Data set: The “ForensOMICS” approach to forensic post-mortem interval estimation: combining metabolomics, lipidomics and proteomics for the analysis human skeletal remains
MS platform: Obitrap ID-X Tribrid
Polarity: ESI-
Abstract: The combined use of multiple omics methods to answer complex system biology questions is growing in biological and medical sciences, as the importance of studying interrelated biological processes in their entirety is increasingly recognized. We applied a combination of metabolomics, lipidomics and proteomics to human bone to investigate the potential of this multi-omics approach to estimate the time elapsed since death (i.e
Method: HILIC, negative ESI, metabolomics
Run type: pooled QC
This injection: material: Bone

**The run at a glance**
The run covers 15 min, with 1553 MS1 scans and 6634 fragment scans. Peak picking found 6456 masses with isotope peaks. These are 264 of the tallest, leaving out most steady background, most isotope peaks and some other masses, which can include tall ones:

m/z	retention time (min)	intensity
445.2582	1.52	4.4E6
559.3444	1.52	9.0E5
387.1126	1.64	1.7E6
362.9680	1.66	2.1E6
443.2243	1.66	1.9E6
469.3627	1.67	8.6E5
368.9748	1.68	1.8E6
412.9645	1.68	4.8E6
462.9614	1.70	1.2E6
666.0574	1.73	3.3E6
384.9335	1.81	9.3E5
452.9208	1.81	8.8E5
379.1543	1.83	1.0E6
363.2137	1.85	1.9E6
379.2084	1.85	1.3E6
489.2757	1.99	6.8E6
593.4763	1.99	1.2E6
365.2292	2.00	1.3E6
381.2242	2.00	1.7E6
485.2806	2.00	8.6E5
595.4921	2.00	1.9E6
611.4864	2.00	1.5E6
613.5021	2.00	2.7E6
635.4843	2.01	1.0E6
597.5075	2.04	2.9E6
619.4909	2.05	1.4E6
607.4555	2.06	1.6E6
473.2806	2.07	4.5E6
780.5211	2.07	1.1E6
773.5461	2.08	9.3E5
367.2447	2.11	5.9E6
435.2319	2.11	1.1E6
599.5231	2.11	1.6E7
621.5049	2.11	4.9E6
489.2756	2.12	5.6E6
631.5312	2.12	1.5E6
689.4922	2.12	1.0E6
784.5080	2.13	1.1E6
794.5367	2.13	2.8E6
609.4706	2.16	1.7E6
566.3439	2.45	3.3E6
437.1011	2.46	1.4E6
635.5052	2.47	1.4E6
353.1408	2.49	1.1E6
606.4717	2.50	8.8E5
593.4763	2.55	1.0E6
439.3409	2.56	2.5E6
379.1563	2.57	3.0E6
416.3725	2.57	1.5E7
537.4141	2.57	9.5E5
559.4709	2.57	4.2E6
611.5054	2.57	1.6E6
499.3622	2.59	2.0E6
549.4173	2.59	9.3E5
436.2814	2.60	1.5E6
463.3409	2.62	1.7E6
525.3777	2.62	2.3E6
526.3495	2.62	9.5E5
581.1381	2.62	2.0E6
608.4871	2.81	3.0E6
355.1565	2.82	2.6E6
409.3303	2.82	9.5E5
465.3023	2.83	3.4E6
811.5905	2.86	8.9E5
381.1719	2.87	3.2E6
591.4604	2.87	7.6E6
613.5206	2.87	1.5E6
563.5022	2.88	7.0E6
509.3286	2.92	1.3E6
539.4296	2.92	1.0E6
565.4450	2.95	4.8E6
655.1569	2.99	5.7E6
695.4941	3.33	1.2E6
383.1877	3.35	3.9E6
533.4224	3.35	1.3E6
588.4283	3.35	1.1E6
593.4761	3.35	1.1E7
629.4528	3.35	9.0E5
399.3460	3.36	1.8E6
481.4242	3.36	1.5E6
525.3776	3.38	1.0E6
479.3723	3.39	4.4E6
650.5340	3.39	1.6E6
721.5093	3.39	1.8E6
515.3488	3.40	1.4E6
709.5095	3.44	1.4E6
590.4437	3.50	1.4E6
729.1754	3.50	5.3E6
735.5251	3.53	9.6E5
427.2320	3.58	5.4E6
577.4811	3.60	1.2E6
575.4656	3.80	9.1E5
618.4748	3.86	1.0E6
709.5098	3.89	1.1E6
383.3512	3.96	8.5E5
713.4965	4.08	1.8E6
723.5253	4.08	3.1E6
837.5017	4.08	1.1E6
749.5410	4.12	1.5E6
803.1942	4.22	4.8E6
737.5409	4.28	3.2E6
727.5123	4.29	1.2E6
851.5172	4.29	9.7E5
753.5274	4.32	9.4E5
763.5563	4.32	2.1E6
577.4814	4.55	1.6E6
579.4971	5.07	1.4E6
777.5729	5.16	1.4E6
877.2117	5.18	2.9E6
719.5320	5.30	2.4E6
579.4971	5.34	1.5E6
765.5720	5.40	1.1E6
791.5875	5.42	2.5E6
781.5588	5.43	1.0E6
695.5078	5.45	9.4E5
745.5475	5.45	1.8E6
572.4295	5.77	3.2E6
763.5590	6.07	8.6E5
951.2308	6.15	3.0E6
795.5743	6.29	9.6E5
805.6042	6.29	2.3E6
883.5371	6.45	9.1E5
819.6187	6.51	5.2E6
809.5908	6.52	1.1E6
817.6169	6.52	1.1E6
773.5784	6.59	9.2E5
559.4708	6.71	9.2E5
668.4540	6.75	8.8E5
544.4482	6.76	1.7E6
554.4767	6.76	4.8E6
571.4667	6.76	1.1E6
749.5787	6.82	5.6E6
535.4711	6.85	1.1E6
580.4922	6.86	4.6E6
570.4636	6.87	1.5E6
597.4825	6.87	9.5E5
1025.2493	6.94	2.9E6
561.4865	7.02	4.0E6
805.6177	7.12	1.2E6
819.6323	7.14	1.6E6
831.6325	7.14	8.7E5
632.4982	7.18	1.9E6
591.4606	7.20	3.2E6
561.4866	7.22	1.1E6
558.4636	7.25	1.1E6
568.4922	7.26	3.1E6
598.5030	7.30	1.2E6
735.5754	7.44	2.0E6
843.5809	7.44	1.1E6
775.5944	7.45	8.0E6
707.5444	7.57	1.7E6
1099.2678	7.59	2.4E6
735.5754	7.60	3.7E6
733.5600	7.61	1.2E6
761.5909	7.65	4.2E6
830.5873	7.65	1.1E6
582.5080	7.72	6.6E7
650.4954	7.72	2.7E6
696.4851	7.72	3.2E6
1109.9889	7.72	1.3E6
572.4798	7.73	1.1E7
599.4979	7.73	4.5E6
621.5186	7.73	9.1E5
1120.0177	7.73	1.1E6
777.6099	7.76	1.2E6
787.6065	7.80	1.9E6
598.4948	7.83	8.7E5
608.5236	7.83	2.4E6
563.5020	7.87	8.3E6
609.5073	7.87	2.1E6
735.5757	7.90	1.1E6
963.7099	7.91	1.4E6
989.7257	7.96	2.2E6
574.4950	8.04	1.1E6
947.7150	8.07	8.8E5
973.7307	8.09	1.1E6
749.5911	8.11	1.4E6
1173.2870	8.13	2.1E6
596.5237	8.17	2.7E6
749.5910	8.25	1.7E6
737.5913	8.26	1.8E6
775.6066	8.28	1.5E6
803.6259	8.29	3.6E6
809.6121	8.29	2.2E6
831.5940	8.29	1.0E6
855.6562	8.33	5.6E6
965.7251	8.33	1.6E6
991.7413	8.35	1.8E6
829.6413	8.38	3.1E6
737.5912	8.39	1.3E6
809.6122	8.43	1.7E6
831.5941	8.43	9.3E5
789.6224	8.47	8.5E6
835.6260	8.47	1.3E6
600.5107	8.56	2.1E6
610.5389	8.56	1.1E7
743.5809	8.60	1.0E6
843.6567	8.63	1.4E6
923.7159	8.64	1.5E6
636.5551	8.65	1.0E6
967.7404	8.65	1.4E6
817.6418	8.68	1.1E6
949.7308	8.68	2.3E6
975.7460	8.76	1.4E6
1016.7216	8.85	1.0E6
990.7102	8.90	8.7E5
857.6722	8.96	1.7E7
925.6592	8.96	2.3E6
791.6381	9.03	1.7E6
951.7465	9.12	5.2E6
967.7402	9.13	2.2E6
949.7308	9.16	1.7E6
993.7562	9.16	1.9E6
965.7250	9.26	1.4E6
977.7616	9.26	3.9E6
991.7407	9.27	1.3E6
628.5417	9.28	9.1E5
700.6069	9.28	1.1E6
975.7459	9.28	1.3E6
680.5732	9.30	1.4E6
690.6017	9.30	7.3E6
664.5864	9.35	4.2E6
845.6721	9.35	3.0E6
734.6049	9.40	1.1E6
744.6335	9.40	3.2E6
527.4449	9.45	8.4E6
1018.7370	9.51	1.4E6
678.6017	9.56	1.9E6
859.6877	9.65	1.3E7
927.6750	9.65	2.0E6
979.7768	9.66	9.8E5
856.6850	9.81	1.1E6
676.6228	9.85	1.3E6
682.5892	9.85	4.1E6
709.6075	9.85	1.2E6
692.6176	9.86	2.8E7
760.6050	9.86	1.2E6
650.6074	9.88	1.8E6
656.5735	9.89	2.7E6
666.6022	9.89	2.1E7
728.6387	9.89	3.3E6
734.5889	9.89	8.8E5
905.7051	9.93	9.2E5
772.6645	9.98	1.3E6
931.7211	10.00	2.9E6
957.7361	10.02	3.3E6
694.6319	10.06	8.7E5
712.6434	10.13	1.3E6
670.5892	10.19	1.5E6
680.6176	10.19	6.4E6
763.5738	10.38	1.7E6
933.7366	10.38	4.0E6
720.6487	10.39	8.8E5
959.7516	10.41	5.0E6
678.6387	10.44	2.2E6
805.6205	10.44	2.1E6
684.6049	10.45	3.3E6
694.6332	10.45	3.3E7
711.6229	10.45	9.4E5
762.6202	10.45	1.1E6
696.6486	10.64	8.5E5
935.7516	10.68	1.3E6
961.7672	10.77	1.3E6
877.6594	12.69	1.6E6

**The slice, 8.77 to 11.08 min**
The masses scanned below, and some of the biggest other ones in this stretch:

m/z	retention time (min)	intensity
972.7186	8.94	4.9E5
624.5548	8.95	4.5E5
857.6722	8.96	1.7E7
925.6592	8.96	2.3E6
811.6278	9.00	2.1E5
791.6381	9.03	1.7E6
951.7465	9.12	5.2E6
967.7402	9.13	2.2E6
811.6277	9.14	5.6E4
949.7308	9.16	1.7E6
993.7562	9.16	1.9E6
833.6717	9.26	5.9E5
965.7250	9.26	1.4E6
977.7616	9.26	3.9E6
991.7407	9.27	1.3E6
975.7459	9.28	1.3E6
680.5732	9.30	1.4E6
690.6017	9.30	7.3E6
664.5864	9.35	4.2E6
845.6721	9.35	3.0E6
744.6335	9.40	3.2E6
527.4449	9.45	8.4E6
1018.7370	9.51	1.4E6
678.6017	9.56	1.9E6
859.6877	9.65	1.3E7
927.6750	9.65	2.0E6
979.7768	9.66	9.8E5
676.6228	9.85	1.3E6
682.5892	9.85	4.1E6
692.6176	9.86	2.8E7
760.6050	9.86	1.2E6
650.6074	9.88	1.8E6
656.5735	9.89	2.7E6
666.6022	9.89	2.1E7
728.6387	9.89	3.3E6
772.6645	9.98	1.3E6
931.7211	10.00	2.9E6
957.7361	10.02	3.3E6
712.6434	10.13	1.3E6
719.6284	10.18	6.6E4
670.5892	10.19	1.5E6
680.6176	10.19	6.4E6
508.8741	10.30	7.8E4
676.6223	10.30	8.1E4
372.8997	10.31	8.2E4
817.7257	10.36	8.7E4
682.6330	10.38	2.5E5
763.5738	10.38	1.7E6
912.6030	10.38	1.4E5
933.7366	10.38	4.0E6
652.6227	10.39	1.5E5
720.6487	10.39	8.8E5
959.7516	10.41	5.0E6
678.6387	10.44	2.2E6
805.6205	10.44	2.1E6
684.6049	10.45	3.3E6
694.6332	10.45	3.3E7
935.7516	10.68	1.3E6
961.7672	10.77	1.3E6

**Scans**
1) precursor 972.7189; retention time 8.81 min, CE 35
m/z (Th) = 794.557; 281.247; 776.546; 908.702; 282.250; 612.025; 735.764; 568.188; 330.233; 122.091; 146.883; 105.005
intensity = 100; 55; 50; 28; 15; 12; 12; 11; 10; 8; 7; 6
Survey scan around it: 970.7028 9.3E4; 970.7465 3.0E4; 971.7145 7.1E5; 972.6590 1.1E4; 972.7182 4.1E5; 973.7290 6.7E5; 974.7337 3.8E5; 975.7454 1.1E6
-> Tentative composition C58H99O11-.

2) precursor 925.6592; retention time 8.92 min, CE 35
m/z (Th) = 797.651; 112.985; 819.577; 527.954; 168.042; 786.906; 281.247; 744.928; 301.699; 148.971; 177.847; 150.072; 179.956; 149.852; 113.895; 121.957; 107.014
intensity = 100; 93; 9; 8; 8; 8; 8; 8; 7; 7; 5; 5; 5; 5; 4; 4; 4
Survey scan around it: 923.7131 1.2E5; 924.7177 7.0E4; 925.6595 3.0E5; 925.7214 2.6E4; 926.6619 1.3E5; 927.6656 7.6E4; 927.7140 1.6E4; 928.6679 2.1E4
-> Ion formula C49H95N2NaO10P-; adduct and structure open. This ion alone may not settle the call.
Annotated peaks:
112.985: C2H2NaO4-

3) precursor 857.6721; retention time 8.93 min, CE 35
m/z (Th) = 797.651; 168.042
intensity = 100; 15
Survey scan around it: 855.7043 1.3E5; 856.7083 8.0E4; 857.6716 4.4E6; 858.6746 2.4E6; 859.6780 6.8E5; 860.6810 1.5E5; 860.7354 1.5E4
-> Lipid SM 42:2;O2 (C47H93N2O6P, [M+HCOO]-); chains and positions are not fixed.
Annotated peaks:
168.042: C4H11NO4P-
797.651: C46H90N2O6P-

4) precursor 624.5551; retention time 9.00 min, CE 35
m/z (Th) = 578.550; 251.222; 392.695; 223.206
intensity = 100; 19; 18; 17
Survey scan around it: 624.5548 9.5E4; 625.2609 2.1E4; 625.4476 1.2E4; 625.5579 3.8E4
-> Ion formula C38H74NO5-; adduct and structure open.
Annotated peaks:
223.206: C15H27O-
578.550: C37H72NO3-

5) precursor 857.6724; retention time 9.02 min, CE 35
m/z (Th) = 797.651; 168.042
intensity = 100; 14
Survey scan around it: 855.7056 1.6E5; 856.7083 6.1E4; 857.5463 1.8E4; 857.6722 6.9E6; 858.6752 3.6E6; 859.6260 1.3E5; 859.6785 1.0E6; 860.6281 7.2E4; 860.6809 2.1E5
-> Lipid SM 42:2;O2 (C47H93N2O6P, [M+HCOO]-); chains and positions are not fixed.
Annotated peaks:
168.042: C4H11NO4P-
797.651: C46H90N2O6P-

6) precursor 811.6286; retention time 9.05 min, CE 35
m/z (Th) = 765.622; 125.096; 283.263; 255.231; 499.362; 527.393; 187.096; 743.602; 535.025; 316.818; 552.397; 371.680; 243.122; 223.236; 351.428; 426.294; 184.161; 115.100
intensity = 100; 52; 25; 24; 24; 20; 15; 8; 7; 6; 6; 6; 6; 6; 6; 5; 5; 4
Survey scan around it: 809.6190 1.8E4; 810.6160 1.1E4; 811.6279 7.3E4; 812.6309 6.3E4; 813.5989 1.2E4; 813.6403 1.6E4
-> Ion formula C47H87O10-; adduct and structure open.
Annotated peaks:
125.096: C8H13O-
187.096: C9H15O4-
243.122: C12H19O5-
255.231: C16H31O2-
283.263: C18H35O2-
499.362: C28H51O7-
527.393: C30H55O7-
743.602: C43H83O9-
765.622: C46H85O8-

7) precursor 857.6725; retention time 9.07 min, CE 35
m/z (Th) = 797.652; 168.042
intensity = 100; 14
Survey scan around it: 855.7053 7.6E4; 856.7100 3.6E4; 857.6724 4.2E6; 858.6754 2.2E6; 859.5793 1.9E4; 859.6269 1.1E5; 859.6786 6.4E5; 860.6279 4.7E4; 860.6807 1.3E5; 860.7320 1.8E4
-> Lipid SM 42:2;O2 (C47H93N2O6P, [M+HCOO]-); chains and positions are not fixed.
Annotated peaks:
168.042: C4H11NO4P-
797.652: C46H90N2O6P-

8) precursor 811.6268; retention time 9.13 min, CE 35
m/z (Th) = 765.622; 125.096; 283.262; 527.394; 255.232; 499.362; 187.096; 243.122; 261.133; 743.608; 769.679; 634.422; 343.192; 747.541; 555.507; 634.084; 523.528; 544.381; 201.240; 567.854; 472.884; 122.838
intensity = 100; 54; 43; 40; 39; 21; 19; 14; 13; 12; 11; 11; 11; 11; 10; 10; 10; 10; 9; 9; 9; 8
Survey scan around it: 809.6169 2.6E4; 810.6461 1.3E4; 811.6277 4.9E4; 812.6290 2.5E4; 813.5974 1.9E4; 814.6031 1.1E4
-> Ion formula C47H87O10-; adduct and structure open.
Annotated peaks:
125.096: C8H13O-
187.096: C9H15O4-
243.122: C12H19O5-
255.232: C16H31O2-
261.133: C12H21O6-
283.262: C18H35O2-
343.192: C21H27O4-
499.362: C28H51O7-
527.394: C30H55O7-
743.608: C43H83O9-
765.622: C46H85O8-

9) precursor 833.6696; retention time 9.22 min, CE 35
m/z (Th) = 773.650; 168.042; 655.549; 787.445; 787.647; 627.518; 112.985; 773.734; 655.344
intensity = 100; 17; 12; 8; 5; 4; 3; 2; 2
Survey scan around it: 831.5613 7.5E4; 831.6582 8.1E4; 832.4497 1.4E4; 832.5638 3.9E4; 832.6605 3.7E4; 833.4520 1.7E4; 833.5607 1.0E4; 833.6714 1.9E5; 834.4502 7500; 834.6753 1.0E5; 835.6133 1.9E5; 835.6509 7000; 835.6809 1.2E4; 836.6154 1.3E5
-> [M+HCOO]- of SM 40:0;O2, C45H93N2O6P (rule-based lipid annotation). Sum composition; the individual chains are not resolved.
Annotated peaks:
168.042: C4H11NO4P-
773.650: C44H90N2O6P-

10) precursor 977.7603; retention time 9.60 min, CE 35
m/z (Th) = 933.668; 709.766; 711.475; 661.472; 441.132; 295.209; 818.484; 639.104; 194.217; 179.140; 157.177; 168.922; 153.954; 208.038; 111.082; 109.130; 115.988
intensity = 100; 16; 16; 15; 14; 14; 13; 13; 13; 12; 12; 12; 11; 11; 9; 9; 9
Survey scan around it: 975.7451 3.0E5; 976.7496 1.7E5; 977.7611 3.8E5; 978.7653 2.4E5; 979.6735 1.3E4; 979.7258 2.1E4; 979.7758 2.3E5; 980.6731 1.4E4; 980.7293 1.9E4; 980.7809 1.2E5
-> Tentative composition C65H101O6-. A better scan would help confirm this. Some main peaks are unassigned, so the spectrum may be mixed.

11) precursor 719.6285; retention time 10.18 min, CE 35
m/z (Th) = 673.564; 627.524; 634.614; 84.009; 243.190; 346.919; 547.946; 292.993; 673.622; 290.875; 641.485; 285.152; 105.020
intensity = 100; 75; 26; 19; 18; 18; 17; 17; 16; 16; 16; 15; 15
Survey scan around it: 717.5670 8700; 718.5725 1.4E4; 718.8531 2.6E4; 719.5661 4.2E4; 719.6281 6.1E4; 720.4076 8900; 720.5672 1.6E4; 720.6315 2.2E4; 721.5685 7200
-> Mass differences fit CH2O2 to 673.622. No formula scored well. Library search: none.

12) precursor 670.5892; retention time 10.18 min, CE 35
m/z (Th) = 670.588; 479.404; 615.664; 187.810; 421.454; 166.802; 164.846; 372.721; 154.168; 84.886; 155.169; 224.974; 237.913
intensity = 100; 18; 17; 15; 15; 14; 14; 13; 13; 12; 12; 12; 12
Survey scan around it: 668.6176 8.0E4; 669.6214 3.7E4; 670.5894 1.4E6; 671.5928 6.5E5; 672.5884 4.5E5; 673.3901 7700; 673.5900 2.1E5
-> Reads as inorganic or metal-containing ion.

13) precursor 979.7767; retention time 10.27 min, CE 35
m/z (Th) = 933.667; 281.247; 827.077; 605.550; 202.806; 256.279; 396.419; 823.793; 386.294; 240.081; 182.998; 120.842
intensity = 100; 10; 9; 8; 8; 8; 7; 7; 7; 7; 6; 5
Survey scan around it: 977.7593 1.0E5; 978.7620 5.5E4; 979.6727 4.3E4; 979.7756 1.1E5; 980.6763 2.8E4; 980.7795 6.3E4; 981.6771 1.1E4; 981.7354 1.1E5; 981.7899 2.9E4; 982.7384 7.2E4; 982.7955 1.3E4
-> Tentative composition C65H103O6-. Some main peaks are unassigned, so the spectrum may be mixed.

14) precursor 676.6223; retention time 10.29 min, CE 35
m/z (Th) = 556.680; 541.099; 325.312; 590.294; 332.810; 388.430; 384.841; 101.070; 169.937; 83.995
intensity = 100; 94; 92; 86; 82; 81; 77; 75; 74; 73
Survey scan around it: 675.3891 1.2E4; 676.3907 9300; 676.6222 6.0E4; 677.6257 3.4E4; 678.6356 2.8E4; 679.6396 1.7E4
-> Tentative composition C43H82NO4-. This ion alone may not settle the call. Some main peaks are unassigned, so the spectrum may be mixed.

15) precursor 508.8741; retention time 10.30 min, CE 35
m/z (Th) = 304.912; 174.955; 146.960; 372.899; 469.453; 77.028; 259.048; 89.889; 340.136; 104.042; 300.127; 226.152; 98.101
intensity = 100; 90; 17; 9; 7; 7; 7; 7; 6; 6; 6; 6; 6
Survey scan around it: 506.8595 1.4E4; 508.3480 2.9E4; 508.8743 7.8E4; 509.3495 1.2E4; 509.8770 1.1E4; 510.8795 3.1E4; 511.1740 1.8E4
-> Reads as inorganic or metal-containing ion.

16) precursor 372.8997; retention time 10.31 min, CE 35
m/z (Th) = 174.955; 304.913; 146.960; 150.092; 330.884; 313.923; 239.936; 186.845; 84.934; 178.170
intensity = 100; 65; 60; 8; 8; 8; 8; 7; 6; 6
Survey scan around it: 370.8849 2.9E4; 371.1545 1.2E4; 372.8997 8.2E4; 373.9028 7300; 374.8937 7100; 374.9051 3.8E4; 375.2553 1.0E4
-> Reads as inorganic or metal-containing ion.

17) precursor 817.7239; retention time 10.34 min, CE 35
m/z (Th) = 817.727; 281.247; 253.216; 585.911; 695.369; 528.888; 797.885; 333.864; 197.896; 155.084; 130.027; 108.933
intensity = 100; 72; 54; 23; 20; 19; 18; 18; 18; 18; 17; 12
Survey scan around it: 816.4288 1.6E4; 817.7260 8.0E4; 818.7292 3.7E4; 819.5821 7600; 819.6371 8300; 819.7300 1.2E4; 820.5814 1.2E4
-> Tentative composition C52H97O6-. A better scan would help confirm this.

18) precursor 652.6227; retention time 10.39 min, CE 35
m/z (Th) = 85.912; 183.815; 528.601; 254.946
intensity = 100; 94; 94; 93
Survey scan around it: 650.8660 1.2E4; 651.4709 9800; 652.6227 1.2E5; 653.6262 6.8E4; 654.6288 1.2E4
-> Reads as inorganic or metal-containing ion.

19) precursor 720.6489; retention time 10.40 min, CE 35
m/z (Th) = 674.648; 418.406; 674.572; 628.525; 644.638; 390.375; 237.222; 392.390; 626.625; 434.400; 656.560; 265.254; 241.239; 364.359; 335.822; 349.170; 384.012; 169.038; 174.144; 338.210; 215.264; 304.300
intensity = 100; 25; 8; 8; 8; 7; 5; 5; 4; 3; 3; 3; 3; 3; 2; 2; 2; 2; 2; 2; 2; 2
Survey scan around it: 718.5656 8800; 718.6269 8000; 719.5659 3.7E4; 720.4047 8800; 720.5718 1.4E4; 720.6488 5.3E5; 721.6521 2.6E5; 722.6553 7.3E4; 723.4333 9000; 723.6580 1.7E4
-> A weak lead: Cer 44:2;O2, C44H85NO3, [M+HCOO]-.
Annotated peaks:
237.222: C16H29O-
390.375: C26H48NO-
392.390: C26H50NO-
418.406: C28H52NO-
626.625: C43H80NO-
644.638: C43H82NO2-
674.648: C44H84NO3-

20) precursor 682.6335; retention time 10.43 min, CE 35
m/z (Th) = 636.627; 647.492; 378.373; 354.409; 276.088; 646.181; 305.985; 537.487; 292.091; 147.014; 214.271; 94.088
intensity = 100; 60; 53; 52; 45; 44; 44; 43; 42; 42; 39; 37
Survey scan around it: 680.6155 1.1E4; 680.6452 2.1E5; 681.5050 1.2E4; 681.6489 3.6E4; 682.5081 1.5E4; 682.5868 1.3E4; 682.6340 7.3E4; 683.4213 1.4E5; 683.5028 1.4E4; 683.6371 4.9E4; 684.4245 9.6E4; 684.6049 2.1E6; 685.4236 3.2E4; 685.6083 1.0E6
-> Tentative composition C42H84NO5-.

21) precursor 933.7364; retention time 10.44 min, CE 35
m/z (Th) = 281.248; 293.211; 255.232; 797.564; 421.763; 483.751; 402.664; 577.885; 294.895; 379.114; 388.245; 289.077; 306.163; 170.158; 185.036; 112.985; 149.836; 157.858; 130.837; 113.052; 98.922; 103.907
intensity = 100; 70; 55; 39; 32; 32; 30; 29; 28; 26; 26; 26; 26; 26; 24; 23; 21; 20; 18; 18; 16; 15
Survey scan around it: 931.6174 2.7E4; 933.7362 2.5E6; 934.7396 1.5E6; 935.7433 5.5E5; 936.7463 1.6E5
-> Tentative composition C56H101O10-. A better scan would help confirm this. Some main peaks are unassigned, so the spectrum may be mixed.

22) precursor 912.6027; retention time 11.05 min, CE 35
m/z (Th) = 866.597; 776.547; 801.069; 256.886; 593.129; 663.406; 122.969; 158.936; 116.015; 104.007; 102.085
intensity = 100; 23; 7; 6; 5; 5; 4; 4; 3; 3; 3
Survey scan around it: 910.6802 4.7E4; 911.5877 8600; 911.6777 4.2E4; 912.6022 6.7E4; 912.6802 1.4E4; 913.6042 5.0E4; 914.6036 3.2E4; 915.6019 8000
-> Tentative composition C49H87NO12P-. This ion alone may not settle the call.

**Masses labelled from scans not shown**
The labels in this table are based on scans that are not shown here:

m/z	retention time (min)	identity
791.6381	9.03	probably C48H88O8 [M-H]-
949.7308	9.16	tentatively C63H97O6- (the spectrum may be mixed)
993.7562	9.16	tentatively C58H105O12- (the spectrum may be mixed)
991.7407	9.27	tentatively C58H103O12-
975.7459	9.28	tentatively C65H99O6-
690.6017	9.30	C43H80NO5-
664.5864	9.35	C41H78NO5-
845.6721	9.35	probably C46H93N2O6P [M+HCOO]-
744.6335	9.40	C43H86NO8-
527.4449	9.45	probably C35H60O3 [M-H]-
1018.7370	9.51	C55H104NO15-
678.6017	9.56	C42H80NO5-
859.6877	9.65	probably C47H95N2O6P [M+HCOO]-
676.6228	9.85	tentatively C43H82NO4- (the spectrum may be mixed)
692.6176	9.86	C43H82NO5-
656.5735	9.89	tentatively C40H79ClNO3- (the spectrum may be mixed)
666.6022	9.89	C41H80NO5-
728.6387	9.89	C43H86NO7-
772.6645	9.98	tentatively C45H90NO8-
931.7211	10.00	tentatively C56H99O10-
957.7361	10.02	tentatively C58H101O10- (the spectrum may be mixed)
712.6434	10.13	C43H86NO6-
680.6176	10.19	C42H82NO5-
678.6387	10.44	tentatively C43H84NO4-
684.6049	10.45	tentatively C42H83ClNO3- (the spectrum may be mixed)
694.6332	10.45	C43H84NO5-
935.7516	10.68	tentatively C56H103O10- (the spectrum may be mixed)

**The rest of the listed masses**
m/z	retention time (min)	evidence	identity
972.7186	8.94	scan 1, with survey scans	probably an isotope peak of 971.7147
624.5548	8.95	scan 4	C38H74NO5-
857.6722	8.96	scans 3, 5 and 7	SM 42:2;O2, C47H93N2O6P [M+HCOO]-
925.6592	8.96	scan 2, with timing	probably [M+HCOO+HCOONa]- of the molecule that gives 857.6722 (SM 42:2;O2)
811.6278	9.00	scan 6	C47H87O10-
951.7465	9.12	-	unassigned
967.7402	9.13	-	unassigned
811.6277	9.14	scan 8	C47H87O10-
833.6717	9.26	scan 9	SM 40:0;O2, C45H93N2O6P [M+HCOO]-
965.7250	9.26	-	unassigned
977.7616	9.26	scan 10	tentatively C65H101O6- (the spectrum may be mixed)
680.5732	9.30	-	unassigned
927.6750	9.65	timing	probably [M+HCOO+HCOONa]- of the molecule that gives 859.6877 (C47H95N2O6P)
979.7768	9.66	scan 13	tentatively C65H103O6- (the spectrum may be mixed)
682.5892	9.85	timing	probably [M+Cl]- of the molecule that gives 692.6176 (C42H81NO3)
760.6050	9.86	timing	probably [M+HCOO+HCOONa]- of the molecule that gives 692.6176 (C42H81NO3)
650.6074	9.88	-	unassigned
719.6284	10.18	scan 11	unassigned
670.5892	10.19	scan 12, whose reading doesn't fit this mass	unassigned
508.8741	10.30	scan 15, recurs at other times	probably an inorganic or metal-containing ion (perhaps background, or a peak's tail)
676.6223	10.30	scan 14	tentatively C43H82NO4- (the spectrum may be mixed)
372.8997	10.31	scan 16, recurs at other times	probably an inorganic or metal-containing ion (perhaps background, or a peak's tail)
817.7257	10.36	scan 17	tentatively C52H97O6-
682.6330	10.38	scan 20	tentatively C42H84NO5-
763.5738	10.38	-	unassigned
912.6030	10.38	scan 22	tentatively C49H87NO12P-
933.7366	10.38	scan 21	tentatively C56H101O10- (the spectrum may be mixed)
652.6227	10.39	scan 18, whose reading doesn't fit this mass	unassigned
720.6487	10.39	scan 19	tentatively Cer 44:2;O2, C44H85NO3 [M+HCOO]-
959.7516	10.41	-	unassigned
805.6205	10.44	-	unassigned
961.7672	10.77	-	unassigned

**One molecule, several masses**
- At 8.96 min, 2 masses probably come from one molecule, SM 42:2;O2 (C47H93N2O6P): 857.6722 [M+HCOO]- and 925.6592 [M+HCOO+HCOONa]-.
- At 9.65 min, 2 masses probably come from one molecule, C47H95N2O6P: 859.6877 [M+HCOO]- and 927.6750 [M+HCOO+HCOONa]-.
- At 9.86 min, 3 masses probably come from one molecule, C42H81NO3: 692.6176 [M+HCOO]-, 682.5892 [M+Cl]- and 760.6050 [M+HCOO+HCOONa]-.